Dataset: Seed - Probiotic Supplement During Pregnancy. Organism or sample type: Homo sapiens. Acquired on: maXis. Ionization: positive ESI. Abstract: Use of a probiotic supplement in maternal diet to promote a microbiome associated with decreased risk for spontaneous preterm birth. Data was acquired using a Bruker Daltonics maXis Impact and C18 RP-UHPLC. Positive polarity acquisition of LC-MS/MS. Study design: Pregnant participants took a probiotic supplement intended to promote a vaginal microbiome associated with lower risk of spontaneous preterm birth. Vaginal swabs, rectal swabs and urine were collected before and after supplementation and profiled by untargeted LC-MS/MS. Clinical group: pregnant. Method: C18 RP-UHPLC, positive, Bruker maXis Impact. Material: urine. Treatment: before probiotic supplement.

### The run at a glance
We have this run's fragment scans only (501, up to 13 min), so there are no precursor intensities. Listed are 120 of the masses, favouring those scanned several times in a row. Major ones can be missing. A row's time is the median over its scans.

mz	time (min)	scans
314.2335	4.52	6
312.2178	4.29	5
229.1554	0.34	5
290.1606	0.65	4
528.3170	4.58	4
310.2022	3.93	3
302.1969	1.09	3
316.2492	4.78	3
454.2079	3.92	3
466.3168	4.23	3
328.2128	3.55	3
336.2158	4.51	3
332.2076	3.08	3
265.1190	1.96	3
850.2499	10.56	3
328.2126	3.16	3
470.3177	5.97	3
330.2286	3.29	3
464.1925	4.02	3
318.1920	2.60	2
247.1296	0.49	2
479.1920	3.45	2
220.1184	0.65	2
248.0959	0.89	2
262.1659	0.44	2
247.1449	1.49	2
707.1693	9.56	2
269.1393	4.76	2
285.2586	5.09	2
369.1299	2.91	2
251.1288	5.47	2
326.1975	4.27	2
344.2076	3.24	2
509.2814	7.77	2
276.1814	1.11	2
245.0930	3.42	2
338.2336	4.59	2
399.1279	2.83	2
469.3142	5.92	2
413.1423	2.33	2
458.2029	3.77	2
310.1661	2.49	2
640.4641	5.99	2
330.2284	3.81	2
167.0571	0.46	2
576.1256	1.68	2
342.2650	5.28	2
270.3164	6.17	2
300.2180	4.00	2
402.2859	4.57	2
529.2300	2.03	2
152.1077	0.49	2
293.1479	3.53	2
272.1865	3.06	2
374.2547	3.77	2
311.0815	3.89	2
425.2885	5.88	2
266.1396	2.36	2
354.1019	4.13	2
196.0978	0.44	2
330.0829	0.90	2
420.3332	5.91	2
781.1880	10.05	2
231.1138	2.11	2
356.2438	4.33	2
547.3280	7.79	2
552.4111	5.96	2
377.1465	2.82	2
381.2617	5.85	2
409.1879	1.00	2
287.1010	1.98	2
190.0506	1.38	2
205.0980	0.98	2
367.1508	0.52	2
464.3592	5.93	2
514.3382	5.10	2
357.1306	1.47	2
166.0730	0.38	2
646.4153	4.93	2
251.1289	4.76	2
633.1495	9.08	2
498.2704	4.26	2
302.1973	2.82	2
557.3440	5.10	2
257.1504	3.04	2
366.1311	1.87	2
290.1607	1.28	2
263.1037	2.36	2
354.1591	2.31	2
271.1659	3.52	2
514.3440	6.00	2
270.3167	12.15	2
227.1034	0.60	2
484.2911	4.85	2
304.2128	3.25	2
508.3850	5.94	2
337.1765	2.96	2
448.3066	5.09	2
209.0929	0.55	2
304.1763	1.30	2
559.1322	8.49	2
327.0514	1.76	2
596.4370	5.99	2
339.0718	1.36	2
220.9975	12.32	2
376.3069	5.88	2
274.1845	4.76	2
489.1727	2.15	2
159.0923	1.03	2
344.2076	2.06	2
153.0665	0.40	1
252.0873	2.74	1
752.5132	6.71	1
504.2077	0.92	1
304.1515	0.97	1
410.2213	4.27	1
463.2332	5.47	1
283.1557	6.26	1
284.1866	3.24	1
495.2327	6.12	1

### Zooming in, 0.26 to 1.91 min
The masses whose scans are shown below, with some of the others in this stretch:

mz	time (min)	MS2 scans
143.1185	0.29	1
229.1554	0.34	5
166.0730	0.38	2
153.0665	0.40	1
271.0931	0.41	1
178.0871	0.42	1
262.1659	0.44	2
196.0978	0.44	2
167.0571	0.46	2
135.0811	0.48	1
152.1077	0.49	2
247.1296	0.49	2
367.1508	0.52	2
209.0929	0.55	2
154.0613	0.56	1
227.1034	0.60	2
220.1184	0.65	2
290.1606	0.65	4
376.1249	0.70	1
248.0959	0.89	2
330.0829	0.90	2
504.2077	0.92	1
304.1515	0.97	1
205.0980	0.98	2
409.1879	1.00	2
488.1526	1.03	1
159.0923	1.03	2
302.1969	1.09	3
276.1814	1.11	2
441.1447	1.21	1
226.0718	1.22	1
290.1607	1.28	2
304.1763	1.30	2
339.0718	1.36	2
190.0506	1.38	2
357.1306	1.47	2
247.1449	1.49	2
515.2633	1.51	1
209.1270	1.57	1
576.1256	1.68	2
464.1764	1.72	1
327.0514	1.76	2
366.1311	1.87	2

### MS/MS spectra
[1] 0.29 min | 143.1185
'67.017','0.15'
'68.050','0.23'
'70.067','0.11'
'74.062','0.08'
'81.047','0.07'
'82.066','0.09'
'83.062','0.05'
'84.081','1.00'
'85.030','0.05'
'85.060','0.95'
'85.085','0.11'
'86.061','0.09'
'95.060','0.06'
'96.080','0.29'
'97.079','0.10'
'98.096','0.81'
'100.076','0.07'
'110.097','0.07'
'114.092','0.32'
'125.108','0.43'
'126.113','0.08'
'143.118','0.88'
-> Composition C7H15N2O+; not identified further. Estimated probability 0.99.
Annotated peaks: 68.050: C4H6N+ (loss of C3H9NO); 82.066: C5H8N+ (loss of C2H7NO); 84.081: C5H10N+ (loss of C2H5NO); 95.060: C5H7N2+; 96.080: C6H10N+ (loss of CH5NO); 98.096: C6H12N+ (loss of CH3NO); 100.076: C5H10NO+ (loss of C2H5N); 114.092: C6H12NO+ (loss of CH3N); 125.108: C7H13N2+ (loss of H2O); 143.118: C7H15N2O+ precursor

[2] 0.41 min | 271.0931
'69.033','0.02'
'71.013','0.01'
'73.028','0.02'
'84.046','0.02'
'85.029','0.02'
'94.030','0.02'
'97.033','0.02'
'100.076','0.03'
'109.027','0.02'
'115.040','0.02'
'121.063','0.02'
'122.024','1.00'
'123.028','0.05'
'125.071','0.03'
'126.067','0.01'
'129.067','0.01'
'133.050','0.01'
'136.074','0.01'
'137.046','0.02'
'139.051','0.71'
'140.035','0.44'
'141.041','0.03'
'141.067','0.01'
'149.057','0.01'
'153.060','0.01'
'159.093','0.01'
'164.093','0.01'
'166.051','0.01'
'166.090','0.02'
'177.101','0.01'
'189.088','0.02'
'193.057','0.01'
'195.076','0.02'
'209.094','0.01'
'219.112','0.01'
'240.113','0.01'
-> C11H15N2O6+; most likely C11H14N2O6 as [M+H]+. No structure assigned. Estimated probability 0.97.
Possible structures for C11H14N2O6 [M+H]+ (probability): NC(=O)c1cccn(C2OC(CO)C(O)C2O)c1=O, p=0.25; 1 Beta-ribofuranosylpyridin-4-one 3-carboxamide, NC(=O)c1cn(C2OC(CO)C(O)C2O)ccc1=O, p=0.07; none of these, p=0.68
Annotated peaks: 122.024: C6H4NO2+; 139.051: C6H7N2O2+; 140.035: C6H6NO3+

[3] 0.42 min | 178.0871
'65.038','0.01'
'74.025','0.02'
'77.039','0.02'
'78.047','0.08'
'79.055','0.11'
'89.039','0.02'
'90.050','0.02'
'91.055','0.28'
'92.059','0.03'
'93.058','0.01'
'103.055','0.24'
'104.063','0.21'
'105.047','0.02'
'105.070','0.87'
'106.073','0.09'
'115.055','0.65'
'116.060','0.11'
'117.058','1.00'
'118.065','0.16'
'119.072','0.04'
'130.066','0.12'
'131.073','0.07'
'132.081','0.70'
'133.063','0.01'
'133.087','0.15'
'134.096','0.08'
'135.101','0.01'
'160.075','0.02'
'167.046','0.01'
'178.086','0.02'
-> C10H12NO2+; most likely C10H11NO2 as [M+H]+. No structure assigned. Estimated probability 0.82.
Annotated peaks: 79.055: C6H7+ (loss of C4H5NO2); 91.055: C7H7+ (loss of C3H5NO2); 103.055: C8H7+ (loss of C2H5NO2); 104.063: C8H8+•; 105.070: C8H9+ (loss of C2H3NO2); 115.055: C9H7+ (loss of CH5NO2); 117.058: C8H7N+•; 130.066: C9H8N+ (loss of CH4O2); 132.081: C9H10N+ (loss of CH2O2); 134.096: C9H12N+ (loss of CO2); 178.086: C10H12NO2+ precursor

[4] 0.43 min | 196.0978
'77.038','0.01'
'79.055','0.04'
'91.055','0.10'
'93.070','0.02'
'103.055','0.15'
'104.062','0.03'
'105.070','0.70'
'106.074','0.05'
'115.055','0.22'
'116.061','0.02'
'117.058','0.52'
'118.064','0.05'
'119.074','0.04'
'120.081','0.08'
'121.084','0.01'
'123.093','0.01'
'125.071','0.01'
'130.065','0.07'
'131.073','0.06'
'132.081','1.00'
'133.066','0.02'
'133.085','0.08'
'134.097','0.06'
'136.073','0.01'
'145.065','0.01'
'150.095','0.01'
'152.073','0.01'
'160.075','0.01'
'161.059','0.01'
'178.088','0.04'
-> Composition C10H14NO3+; not identified further. Estimated probability 1.00. Class: Carboxylic acids and derivatives.
Annotated peaks: 79.055: C6H7+; 91.055: C7H7+; 103.055: C8H7+ (loss of C2H7NO3); 105.070: C8H9+ (loss of C2H5NO3); 115.055: C9H7+; 117.058: C8H7N+•; 120.081: C8H10N+ (loss of C2H4O3); 130.065: C9H8N+; 132.081: C9H10N+ (loss of CH2O2 + H2O); 134.097: C9H12N+ (loss of CH2O3); 178.088: C10H12NO2+ (loss of H2O)

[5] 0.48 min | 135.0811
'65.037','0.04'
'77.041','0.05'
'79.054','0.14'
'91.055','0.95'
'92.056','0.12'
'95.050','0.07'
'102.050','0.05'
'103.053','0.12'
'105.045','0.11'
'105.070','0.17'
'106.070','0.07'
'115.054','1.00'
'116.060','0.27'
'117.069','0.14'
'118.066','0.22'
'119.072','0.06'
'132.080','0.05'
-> C9H11O+; most likely C9H10O as [M+H]+. No structure assigned.

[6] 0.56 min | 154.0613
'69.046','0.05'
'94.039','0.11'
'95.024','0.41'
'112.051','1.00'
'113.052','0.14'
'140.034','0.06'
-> C6H8N3O2+; most likely C6H7N3O2 as [M+H]+. No structure assigned. Estimated probability 0.98.
Possible structures for C6H7N3O2 [M+H]+ (probability): N-(2-oxo-1H-pyrimidin-6-yl)acetamide, CC(=O)Nc1ccnc(=O)[nH]1, p=0.49; 1-acetyl-4-aminopyrimidin-2-one, CC(=O)n1ccc(N)nc1=O, p=0.03; none of these, p=0.48
Annotated peaks: 95.024: C4H3N2O+ (loss of C2H5NO); 112.051: C4H6N3O+ (loss of C2H2O)

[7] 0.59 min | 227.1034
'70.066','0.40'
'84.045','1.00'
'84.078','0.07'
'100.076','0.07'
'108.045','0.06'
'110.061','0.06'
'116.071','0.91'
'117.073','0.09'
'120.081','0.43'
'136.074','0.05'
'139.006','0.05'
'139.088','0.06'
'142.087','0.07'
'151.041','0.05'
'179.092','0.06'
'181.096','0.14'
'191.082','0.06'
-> Composition C10H15N2O4+; not identified further. Estimated probability 1.00. Class: Carboxylic acids and derivatives.
Annotated peaks: 70.066: C4H8N+; 84.045: C4H6NO+; 100.076: C5H10NO+; 108.045: C6H6NO+; 110.061: C6H8NO+; 116.071: C5H10NO2+; 120.081: C8H10N+; 139.088: C7H11N2O+ (loss of C3H4O3); 142.087: C7H12NO2+ (loss of C3H3NO2); 191.082: C10H11N2O2+ (loss of 2 H2O)

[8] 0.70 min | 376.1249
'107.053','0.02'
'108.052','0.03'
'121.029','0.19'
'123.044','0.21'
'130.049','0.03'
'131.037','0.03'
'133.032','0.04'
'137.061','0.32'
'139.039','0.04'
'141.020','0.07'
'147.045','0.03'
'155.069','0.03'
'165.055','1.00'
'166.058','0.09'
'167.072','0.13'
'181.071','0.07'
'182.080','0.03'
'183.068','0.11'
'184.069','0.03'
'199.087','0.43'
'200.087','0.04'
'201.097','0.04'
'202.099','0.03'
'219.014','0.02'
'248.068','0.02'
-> C15H22NO10+; most likely C15H18O10 as [M+NH4]+. No structure assigned. Estimated probability 0.92.
Possible structures for C15H18O10 [M+NH4]+ (probability): O=C(CCc1cc(O)cc(O)c1)OC1OC(C(=O)O)C(O)C(O)C1O (in silico), p=0.10; none of these, p=0.90
Annotated peaks: 121.029: C7H5O2+; 123.044: C7H7O2+; 137.061: C8H9O2+; 141.020: C6H5O4+; 165.055: C9H9O3+; 181.071: C6H13O6+; 183.068: C12H9NO+•

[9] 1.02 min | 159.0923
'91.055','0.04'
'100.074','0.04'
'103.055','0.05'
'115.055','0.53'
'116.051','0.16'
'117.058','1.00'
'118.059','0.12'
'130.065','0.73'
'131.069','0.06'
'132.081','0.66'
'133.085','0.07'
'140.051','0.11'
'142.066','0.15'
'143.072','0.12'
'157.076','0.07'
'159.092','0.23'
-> C10H11N2+; most likely C10H10N2 as [M+H]+. No structure assigned. Estimated probability 0.94. Class: Indoles and derivatives.
Possible structures for C10H10N2 [M+H]+ (probability): 1,2,3,4-tetrahydropyrrolo[2,3-b]indole, c1ccc2c3c([nH]c2c1)NCC3, p=0.39; 3-(aziridin-2-yl)-1H-indole, c1ccc2c(C3CN3)c[nH]c2c1, p=0.10; 2-(1H-indol-3-yl)ethanimine, N=CCc1c[nH]c2ccccc12, p=0.06; none of these, p=0.45
Annotated peaks: 103.055: C8H7+ (loss of C2H4N2); 115.055: C9H7+ (loss of CH4N2); 116.051: C8H6N+ (loss of C2H5N); 117.058: C8H7N+•; 130.065: C9H8N+ (loss of CH3N); 132.081: C9H10N+ (loss of HCN); 142.066: C10H8N+ (loss of NH3); 159.092: C10H11N2+ precursor

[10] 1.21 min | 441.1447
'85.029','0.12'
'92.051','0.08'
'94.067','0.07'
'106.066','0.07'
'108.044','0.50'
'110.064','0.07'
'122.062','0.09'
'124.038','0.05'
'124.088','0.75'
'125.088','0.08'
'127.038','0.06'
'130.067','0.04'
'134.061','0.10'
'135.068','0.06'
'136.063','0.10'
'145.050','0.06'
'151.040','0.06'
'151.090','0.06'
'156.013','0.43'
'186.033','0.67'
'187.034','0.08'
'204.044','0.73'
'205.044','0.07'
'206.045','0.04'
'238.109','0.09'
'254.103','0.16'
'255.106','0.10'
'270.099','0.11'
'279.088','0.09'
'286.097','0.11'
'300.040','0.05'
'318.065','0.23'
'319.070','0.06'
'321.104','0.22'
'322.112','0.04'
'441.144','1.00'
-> [M+H]+ of C18H24N4O7S, probably Cc1cc(C)nc(NS(=O)(=O)c2ccc(NC3OC(CO)C(O)C(O)C3O)cc2)n1. Estimated probability 0.74.
Possible structures for C18H24N4O7S [M+H]+ (probability): Cc1cc(C)nc(NS(=O)(=O)c2ccc(NC3OC(CO)C(O)C(O)C3O)cc2)n1, p=0.74; none of these, p=0.26
Annotated peaks: 85.029: C4H5O2+; 92.051: C6H6N+; 106.066: C7H8N+; 108.044: C6H6NO+; 124.088: C6H10N3+; 134.061: C8H8NO+; 135.068: C6H7N4+; 145.050: C6H9O4+; 151.040: C8H7O3+; 156.013: C6H6NO2S+; 186.033: C6H8N3O2S+; 187.034: C10H7N2S+; 204.044: C6H10N3O3S+; 205.044: C10H9N2OS+; 206.045: C10H8NO4+; 238.109: C12H16NO4+; 254.103: C12H16NO5+; 255.106: C13H19O3S+; 270.099: C12H16NO6+; 286.097: C9H20NO7S+; 318.065: C12H16NO7S+; 322.112: C16H20NO4S+; 441.144: C18H25N4O7S+ precursor

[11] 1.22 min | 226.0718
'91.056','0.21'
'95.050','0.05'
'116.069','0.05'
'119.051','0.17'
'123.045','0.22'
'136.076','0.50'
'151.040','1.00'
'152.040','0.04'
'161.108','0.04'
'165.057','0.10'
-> C10H12NO5+; most likely C10H11NO5 as [M+H]+. No structure assigned. Estimated probability 0.97.
Possible structures for C10H11NO5 [M+H]+ (probability): 3-Methoxy-4-hydroxyhippuric acid, COc1cc(C(=O)NCC(=O)O)ccc1O, p=0.10; none of these, p=0.90
Annotated peaks: 91.056: C7H7+; 95.050: C6H7O+; 119.051: C8H7O+; 123.045: C7H7O2+; 136.076: C8H10NO+ (loss of C2H2O4); 151.040: C8H7O3+ (loss of C2H5NO2)

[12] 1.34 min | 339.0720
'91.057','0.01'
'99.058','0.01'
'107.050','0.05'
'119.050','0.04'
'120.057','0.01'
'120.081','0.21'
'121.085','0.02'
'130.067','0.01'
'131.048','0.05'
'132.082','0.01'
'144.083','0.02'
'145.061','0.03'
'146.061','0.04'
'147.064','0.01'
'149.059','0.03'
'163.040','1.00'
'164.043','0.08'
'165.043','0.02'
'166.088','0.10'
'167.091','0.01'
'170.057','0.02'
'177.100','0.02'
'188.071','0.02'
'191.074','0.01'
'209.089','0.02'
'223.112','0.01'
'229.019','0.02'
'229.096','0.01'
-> Mass differences fit C6H8O6 to 163.040. Fragments with one fitting formula: 120.081 C8H10N+. Possible markers: 120.081 (phenylalanine immonium).

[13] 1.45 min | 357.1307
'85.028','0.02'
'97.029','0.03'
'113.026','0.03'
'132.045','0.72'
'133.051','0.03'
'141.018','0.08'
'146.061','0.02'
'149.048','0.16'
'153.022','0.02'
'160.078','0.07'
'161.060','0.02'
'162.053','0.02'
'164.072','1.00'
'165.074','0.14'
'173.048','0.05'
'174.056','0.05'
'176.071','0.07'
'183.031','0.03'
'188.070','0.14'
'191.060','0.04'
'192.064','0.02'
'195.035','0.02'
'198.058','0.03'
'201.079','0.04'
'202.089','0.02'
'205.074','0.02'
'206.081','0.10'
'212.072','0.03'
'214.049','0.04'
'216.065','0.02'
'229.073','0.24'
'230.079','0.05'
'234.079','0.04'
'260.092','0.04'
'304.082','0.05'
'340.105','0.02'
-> C15H21N2O8+; most likely C15H17NO8 as [M+NH4]+. No structure assigned. Estimated probability 0.96.
Possible structures for C15H17NO8 [M+NH4]+ (probability): 6-Hydroxy-5-methoxyindole glucuronide, COc1cc2cc[nH]c2cc1OC1OC(C(=O)O)C(O)C(O)C1O, p=0.10; 5-Hydroxy-6-methoxyindole glucuronide, COc1cc2[nH]ccc2cc1OC1OC(C(=O)O)C(O)C(O)C1O, p=0.04; none of these, p=0.86
Annotated peaks: 132.045: C8H6NO+; 141.018: C6H5O4+; 149.048: C8H7NO2+•; 164.072: C9H10NO2+; 174.056: C10H8NO2+; 176.071: C10H10NO2+; 304.082: C15H14NO6+ (loss of 2 H2O + NH3)

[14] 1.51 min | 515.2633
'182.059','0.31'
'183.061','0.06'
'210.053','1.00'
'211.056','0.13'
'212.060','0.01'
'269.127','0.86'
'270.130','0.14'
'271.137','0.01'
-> Ion formula probably C28H36N4NaO4+. Estimated probability 0.53.
Annotated peaks: 182.059: C10H9NNaO+; 210.053: C11H9NNaO2+

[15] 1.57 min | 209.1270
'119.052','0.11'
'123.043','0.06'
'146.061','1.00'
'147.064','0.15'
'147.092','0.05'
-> Ion formula probably C11H17N2O2+. Estimated probability 0.83.
Annotated peaks: 146.061: C9H8NO+; 147.092: C9H11N2+ (loss of C2H6O2)

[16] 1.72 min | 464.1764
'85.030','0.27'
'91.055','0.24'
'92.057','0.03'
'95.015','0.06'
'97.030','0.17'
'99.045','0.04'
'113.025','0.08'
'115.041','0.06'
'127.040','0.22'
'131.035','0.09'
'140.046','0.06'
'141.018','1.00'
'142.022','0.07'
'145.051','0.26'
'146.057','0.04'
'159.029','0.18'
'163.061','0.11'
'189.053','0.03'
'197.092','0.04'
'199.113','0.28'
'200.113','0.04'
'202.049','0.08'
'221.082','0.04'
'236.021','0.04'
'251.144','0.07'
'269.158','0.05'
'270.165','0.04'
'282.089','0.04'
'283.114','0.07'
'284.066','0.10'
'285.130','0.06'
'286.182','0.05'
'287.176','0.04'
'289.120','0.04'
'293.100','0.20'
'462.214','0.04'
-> C19H30NO12+; most likely C19H26O12 as [M+NH4]+. No structure assigned. Estimated probability 0.76. Class: Organooxygen compounds.
Annotated peaks: 91.055: C7H7+; 113.025: C5H5O3+; 115.041: C5H7O3+; 127.040: C6H7O3+; 131.035: C5H7O4+; 141.018: C6H5O4+; 145.051: C6H9O4+; 159.029: C6H7O5+; 163.061: C6H11O5+; 199.113: C14H15O+; 221.082: C12H13O4+; 251.144: C18H19O+

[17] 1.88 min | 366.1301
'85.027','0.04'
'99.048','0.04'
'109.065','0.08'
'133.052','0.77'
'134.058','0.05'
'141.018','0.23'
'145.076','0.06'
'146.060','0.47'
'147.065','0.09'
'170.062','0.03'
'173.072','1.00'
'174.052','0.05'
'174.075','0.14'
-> C16H20N3O7+; most likely C16H16N2O7 as [M+NH4]+. No structure assigned. Estimated probability 0.95. Class: Organooxygen compounds.
Possible structures for C16H16N2O7 [M+NH4]+ (probability): N#CCc1c[nH]c2cccc(OC3OC(C(=O)O)C(O)C(O)C3O)c12 (in silico), p=0.07; N#CCc1c[nH]c2cc(OC3OC(C(=O)O)C(O)C(O)C3O)ccc12 (in silico), p=0.06; none of these, p=0.87
Annotated peaks: 109.065: C7H9O+; 133.052: C8H7NO+•; 145.076: C9H9N2+; 146.060: C9H8NO+; 173.072: C10H9N2O+; 174.052: C5H8N3O4+

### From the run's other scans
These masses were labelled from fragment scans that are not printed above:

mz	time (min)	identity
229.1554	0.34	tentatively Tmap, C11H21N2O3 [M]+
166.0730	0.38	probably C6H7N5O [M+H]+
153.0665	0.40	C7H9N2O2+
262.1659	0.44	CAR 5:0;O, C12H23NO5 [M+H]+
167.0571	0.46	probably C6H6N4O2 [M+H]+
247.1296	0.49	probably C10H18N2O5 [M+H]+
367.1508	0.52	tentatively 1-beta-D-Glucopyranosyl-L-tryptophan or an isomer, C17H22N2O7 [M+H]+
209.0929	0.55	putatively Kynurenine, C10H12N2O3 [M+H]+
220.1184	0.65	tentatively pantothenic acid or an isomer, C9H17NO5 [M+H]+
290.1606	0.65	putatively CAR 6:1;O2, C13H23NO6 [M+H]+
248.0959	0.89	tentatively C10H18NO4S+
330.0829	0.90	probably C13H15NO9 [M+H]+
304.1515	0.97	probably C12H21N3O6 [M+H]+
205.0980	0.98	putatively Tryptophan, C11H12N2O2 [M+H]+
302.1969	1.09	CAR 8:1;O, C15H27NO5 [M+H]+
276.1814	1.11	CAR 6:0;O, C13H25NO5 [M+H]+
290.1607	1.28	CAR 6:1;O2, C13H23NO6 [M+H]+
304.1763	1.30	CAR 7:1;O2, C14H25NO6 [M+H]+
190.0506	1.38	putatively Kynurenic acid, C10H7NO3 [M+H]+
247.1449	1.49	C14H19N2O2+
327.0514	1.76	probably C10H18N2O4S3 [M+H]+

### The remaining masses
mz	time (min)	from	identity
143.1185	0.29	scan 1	C7H15N2O+
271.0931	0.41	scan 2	probably C11H14N2O6 [M+H]+
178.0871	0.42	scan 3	probably C10H11NO2 [M+H]+
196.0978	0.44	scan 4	C10H14NO3+
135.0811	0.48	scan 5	probably C9H10O [M+H]+
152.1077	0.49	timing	probably [M+NH4]+ of the molecule that gives 135.0811 (C9H10O)
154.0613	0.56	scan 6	probably C6H7N3O2 [M+H]+
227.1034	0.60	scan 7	C10H15N2O4+
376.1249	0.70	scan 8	probably C15H18O10 [M+NH4]+
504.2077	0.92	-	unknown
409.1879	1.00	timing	probably [2M+H]+ of the molecule that gives 205.0980 (putatively Tryptophan)
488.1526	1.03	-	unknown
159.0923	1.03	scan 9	probably C10H10N2 [M+H]+
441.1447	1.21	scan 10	likely Cc1cc(C)nc(NS(=O)(=O)c2ccc(NC3OC(CO)C(O)C(O)C3O)cc2)n1, C18H24N4O7S [M+H]+
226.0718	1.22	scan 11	probably C10H11NO5 [M+H]+
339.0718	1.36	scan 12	unknown
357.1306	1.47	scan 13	probably C15H17NO8 [M+NH4]+
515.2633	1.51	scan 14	tentatively C28H36N4NaO4+
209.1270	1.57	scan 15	tentatively C11H17N2O2+
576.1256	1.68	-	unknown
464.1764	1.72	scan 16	probably C19H26O12 [M+NH4]+
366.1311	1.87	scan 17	probably C16H16N2O7 [M+NH4]+

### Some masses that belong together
- At 0.48 min, 2 masses probably come from one molecule, C9H10O: 135.0811 [M+H]+ and 152.1077 [M+NH4]+.
- At 0.98 min, 2 masses probably come from one molecule, putatively Tryptophan (C11H12N2O2): 205.0980 [M+H]+ and 409.1879 [2M+H]+.